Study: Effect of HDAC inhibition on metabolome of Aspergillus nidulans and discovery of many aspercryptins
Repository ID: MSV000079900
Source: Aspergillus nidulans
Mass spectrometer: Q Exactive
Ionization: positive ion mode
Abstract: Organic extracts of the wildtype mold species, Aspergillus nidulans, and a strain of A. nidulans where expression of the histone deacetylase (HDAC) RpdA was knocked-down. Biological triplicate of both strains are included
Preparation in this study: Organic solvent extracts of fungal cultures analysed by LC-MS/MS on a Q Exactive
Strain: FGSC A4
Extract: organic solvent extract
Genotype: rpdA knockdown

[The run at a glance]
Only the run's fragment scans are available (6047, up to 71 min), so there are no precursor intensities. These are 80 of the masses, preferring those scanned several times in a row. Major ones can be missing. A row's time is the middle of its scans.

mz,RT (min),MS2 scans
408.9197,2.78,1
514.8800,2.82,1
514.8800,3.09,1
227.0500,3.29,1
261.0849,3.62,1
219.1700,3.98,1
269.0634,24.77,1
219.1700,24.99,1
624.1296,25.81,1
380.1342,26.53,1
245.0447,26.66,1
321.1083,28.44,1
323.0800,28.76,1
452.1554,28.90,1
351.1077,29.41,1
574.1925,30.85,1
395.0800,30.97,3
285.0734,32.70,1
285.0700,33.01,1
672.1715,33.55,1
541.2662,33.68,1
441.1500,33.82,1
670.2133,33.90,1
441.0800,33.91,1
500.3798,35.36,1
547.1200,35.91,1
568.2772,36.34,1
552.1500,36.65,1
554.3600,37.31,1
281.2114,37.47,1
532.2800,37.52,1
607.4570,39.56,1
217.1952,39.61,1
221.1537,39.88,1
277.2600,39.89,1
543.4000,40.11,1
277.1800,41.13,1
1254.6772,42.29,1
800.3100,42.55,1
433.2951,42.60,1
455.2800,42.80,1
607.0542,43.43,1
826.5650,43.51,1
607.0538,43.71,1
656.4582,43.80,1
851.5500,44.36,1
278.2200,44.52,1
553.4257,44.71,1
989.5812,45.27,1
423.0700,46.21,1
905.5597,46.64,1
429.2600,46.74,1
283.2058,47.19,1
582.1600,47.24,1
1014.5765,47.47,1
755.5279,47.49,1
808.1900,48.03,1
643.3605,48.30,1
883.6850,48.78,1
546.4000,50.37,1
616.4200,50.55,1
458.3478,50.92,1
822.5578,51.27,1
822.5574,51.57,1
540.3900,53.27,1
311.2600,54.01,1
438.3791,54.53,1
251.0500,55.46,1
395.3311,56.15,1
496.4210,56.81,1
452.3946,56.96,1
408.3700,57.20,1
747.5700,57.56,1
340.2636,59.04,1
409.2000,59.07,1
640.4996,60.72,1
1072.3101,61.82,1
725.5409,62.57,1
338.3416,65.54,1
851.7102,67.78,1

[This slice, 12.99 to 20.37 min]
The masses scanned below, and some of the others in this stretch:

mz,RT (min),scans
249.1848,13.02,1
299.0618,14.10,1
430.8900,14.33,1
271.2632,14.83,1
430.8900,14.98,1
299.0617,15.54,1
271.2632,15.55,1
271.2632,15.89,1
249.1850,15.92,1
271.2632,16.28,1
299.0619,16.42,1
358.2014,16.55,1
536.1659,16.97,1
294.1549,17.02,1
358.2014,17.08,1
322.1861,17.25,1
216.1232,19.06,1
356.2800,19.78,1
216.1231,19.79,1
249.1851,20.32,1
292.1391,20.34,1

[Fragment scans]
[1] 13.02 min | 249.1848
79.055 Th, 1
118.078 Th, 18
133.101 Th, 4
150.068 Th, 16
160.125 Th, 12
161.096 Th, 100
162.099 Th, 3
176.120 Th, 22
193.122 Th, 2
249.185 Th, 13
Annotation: Assigned ions: 161.096 C11H13O+, 133.101 C10H13+. C16H25O2+; most likely C16H24O2 as [M+H]+. No structure assigned. Confidence 0.77.

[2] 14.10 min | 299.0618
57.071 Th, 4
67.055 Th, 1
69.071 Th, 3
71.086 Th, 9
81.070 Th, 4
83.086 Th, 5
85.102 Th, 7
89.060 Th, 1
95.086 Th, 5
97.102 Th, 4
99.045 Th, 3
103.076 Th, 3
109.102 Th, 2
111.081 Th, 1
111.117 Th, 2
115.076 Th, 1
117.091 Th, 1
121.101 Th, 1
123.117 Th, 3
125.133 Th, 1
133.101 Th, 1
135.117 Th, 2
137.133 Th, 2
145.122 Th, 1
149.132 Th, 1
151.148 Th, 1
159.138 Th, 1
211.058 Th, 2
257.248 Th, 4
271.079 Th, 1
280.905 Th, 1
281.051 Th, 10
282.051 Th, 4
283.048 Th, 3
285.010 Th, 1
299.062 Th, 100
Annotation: Neutral losses: H2O to 281.051. By mass alone: 95.086 C7H11+, 85.102 C6H13+, 83.086 C6H11+, 81.070 C6H9+, 71.086 C5H11+.

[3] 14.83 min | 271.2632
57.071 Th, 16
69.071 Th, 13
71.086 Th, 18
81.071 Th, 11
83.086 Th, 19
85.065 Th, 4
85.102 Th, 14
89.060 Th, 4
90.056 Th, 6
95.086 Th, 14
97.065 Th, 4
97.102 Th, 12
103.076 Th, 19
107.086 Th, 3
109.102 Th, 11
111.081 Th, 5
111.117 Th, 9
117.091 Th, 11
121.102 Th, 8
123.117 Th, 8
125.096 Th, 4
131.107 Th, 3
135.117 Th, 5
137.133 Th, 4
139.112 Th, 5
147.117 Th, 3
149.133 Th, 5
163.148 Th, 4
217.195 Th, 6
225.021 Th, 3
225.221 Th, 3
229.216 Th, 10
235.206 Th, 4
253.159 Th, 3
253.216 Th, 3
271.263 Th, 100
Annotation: C17H35O2+; most likely C17H34O2 as [M+H]+. No structure assigned. Confidence 0.94.
Ranked candidates for C17H34O2 [M+H]+: 18% Methyl hexadecanoate, CCCCCCCCCCCCCCCC(=O)OC; 82% other

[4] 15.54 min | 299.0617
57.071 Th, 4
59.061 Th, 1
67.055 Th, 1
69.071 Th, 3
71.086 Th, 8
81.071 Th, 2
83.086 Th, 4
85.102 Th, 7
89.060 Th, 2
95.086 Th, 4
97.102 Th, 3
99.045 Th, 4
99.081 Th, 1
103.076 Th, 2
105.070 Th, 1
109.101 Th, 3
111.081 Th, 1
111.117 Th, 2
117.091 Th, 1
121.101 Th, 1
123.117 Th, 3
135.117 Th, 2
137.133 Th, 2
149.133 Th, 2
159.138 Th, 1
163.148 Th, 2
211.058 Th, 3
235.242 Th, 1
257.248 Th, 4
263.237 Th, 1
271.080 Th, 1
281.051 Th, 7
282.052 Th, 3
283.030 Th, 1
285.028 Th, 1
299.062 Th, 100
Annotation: By mass alone: 99.045 C5H7O2+, 95.086 C7H11+, 85.102 C6H13+, 83.086 C6H11+, 71.086 C5H11+.

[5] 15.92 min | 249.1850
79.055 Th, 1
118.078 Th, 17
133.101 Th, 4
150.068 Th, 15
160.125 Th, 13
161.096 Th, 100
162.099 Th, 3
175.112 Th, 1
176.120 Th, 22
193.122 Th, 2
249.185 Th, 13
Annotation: C16H25O2+; most likely C16H24O2 as [M+H]+. No structure assigned. Confidence 0.77.

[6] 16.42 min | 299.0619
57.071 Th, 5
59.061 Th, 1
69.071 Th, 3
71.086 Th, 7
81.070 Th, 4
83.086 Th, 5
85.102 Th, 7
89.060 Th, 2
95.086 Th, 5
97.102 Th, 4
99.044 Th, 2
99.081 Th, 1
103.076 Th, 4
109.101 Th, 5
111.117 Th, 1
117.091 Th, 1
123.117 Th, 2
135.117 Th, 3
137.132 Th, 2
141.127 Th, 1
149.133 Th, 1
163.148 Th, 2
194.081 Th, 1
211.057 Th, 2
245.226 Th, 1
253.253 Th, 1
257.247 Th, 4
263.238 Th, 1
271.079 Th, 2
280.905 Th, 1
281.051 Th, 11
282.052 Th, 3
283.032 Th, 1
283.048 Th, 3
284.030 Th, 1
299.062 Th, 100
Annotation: By mass alone: 97.102 C7H13+, 95.086 C7H11+, 85.102 C6H13+, 83.086 C6H11+, 71.086 C5H11+.

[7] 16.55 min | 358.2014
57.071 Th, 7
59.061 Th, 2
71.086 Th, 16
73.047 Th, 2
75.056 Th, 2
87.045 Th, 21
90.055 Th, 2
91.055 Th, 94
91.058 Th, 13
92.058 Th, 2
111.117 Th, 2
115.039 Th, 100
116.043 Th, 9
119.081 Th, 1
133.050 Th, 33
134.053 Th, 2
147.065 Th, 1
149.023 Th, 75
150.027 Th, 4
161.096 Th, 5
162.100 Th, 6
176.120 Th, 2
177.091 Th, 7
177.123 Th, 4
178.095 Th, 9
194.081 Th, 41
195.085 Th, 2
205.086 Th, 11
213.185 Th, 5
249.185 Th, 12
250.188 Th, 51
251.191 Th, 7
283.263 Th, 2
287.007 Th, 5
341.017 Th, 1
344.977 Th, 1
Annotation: Ion formula C21H28NO4+; adduct and structure open. Confidence 0.92.

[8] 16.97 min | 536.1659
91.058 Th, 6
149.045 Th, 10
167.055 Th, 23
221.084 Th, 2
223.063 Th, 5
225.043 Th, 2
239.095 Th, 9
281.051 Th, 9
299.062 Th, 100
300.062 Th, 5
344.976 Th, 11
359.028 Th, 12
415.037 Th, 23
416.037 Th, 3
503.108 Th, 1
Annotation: Reads as siloxane background ion. Confidence 0.95.

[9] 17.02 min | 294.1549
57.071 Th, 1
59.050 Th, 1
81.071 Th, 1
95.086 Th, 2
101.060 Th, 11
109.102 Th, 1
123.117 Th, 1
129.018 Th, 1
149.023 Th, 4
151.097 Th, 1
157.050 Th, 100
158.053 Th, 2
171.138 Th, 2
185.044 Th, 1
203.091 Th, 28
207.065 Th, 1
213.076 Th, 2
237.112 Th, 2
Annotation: Neutral losses: C3H9NO2 to 203.091. Fragment formulas: 203.091 C9H15O5+, 157.050 C7H9O4+. Likely Triethyl citrate, CCOC(=O)CC(O)(CC(=O)OCC)C(=O)OCC or a close isomer (C12H20O7, [M+NH4]+). Confidence 0.87.
Ranked candidates for C12H20O7 [M+NH4]+: 42% Triethyl citrate, CCOC(=O)CC(O)(CC(=O)OCC)C(=O)OCC; 58% other

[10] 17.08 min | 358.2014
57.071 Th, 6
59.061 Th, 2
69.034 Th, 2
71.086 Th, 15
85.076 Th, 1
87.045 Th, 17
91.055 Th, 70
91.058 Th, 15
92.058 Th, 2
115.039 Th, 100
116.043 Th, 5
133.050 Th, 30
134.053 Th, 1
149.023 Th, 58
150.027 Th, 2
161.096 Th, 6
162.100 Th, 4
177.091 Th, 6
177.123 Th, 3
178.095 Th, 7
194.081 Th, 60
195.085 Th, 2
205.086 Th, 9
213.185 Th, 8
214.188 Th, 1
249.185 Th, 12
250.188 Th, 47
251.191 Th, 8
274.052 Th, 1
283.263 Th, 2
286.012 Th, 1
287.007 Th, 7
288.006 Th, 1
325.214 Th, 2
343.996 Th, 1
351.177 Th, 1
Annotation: Ion formula C21H28NO4+; adduct and structure open. Confidence 0.92.

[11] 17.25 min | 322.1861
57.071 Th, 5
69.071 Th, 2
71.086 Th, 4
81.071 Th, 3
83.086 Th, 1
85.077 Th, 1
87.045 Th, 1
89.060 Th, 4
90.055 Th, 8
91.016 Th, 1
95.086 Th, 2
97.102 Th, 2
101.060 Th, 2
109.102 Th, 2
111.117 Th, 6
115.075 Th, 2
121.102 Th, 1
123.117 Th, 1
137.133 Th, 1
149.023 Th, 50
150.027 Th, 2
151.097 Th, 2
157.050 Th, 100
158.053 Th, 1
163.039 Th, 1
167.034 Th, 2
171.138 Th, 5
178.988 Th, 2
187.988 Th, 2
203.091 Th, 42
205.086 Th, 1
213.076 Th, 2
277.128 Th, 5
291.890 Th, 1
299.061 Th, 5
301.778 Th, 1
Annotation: Fragments: 203.091 C9H15O5+, 157.050 C7H9O4+, 149.023 C8H5O3+. C14H28NO7+; most likely C14H24O7 as [M+NH4]+. No structure assigned. Confidence 0.90.
Ranked candidates for C14H24O7 [M+NH4]+: 14% CCCCOC(=O)CC(O)(CC(=O)OCC)C(=O)OCC; 7% triethyl 2-ethoxypropane-1,2,3-tricarboxylate, CCOC(=O)CC(CC(=O)OCC)(OCC)C(=O)OCC; 5% diethyl 2-(diethoxymethyl)-3-formylbutanedioate, CCOC(=O)C(C=O)C(C(=O)OCC)C(OCC)OCC; 74% other

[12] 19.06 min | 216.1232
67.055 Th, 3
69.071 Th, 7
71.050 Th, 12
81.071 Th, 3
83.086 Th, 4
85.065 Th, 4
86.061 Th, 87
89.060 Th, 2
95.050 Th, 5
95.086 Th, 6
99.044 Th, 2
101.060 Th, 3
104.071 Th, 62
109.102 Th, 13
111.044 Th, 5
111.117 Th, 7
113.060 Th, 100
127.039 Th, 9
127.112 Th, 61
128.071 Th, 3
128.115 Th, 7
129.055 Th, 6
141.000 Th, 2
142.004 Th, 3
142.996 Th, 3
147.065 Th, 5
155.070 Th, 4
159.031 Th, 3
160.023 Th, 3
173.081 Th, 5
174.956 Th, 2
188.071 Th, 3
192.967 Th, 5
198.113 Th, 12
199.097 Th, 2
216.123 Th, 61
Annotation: Assigned product ions: 113.060 C6H9O2+, 104.071 C4H10NO2+, 86.061 C4H8NO+. Ion formula C10H18NO4+; adduct and structure open. Confidence 1.00. Class: Carboxylic acids and derivatives.

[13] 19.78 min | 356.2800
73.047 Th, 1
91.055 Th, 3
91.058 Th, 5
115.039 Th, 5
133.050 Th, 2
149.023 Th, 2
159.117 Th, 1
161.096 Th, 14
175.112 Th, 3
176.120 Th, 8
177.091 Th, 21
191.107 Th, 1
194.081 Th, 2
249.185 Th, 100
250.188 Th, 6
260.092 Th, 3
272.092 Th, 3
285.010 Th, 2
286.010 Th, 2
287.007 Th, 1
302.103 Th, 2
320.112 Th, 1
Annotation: Fragments: 177.091 C11H13O2+, 161.096 C11H13O+, 115.039 C5H7O3+. C20H38NO4+; most likely C20H34O4 as [M+NH4]+. No structure assigned. Some main peaks are unassigned, so the spectrum may be mixed.

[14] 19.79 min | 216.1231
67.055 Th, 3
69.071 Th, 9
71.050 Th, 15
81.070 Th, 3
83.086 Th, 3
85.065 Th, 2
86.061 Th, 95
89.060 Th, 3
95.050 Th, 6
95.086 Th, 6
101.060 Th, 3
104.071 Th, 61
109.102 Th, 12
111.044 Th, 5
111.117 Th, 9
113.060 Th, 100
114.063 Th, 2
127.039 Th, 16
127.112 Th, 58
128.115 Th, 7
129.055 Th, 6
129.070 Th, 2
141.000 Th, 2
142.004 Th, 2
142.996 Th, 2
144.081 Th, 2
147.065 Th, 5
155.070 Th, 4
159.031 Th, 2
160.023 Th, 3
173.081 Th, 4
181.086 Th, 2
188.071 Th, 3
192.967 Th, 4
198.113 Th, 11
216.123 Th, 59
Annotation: Ion formula C10H18NO4+; adduct and structure open. Confidence 1.00. Class: Carboxylic acids and derivatives.

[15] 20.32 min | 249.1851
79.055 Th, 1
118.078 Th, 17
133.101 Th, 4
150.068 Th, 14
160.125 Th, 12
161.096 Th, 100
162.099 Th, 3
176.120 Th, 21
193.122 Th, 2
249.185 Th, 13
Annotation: C16H25O2+; most likely C16H24O2 as [M+H]+. No structure assigned. Confidence 0.77.

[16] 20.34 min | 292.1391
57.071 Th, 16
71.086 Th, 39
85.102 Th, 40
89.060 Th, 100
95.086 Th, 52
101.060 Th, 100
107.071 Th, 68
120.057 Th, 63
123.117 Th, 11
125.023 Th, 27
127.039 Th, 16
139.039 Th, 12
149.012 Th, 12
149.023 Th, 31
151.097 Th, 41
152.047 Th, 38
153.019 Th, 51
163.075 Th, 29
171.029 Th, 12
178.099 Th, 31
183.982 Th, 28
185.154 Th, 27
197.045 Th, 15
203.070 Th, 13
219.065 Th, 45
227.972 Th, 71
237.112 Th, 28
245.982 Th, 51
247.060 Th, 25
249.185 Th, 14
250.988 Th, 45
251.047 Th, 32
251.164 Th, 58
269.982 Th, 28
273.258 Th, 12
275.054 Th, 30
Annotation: Neutral losses: C8H13NO5 to 89.060. Peaks explained: 153.019 C7H5O4+, 151.097 C6H15O4+, 107.071 C4H11O3+, 101.060 C5H9O2+, 95.086 C7H11+, 89.060 C4H9O2+. Best ion formula, uncertain: C12H22NO7+. Confidence 0.79.

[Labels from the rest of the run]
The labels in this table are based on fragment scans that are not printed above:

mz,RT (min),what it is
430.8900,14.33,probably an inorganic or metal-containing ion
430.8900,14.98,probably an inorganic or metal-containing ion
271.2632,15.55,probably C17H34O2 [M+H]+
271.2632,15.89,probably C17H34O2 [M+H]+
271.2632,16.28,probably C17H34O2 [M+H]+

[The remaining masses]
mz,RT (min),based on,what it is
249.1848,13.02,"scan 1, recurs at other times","probably C16H24O2 [M+H]+ (perhaps background, or a peak's tail)"
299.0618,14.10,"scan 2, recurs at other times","unknown (perhaps background, or a peak's tail)"
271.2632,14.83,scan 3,probably C17H34O2 [M+H]+
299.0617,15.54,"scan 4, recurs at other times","unknown (perhaps background, or a peak's tail)"
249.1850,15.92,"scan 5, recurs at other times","probably C16H24O2 [M+H]+ (perhaps background, or a peak's tail)"
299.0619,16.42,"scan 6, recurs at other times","unknown (perhaps background, or a peak's tail)"
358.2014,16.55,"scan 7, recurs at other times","C21H28NO4+ (perhaps background, or a peak's tail)"
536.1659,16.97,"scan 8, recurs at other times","probably a siloxane background ion (perhaps background, or a peak's tail)"
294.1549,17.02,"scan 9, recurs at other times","likely Triethyl citrate or an isomer, C12H20O7 [M+NH4]+, usually a lab contaminant (perhaps background, or a peak's tail)"
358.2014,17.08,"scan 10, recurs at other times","C21H28NO4+ (perhaps background, or a peak's tail)"
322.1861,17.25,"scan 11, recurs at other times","probably C14H24O7 [M+NH4]+ (perhaps background, or a peak's tail)"
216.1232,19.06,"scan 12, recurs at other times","C10H18NO4+ (perhaps background, or a peak's tail)"
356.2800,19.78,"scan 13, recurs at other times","probably C20H34O4 [M+NH4]+ (the spectrum may be mixed) (perhaps background, or a peak's tail)"
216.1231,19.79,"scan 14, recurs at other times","C10H18NO4+ (perhaps background, or a peak's tail)"
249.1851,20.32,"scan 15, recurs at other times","probably C16H24O2 [M+H]+ (perhaps background, or a peak's tail)"
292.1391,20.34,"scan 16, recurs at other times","tentatively C12H22NO7+ (perhaps background, or a peak's tail)"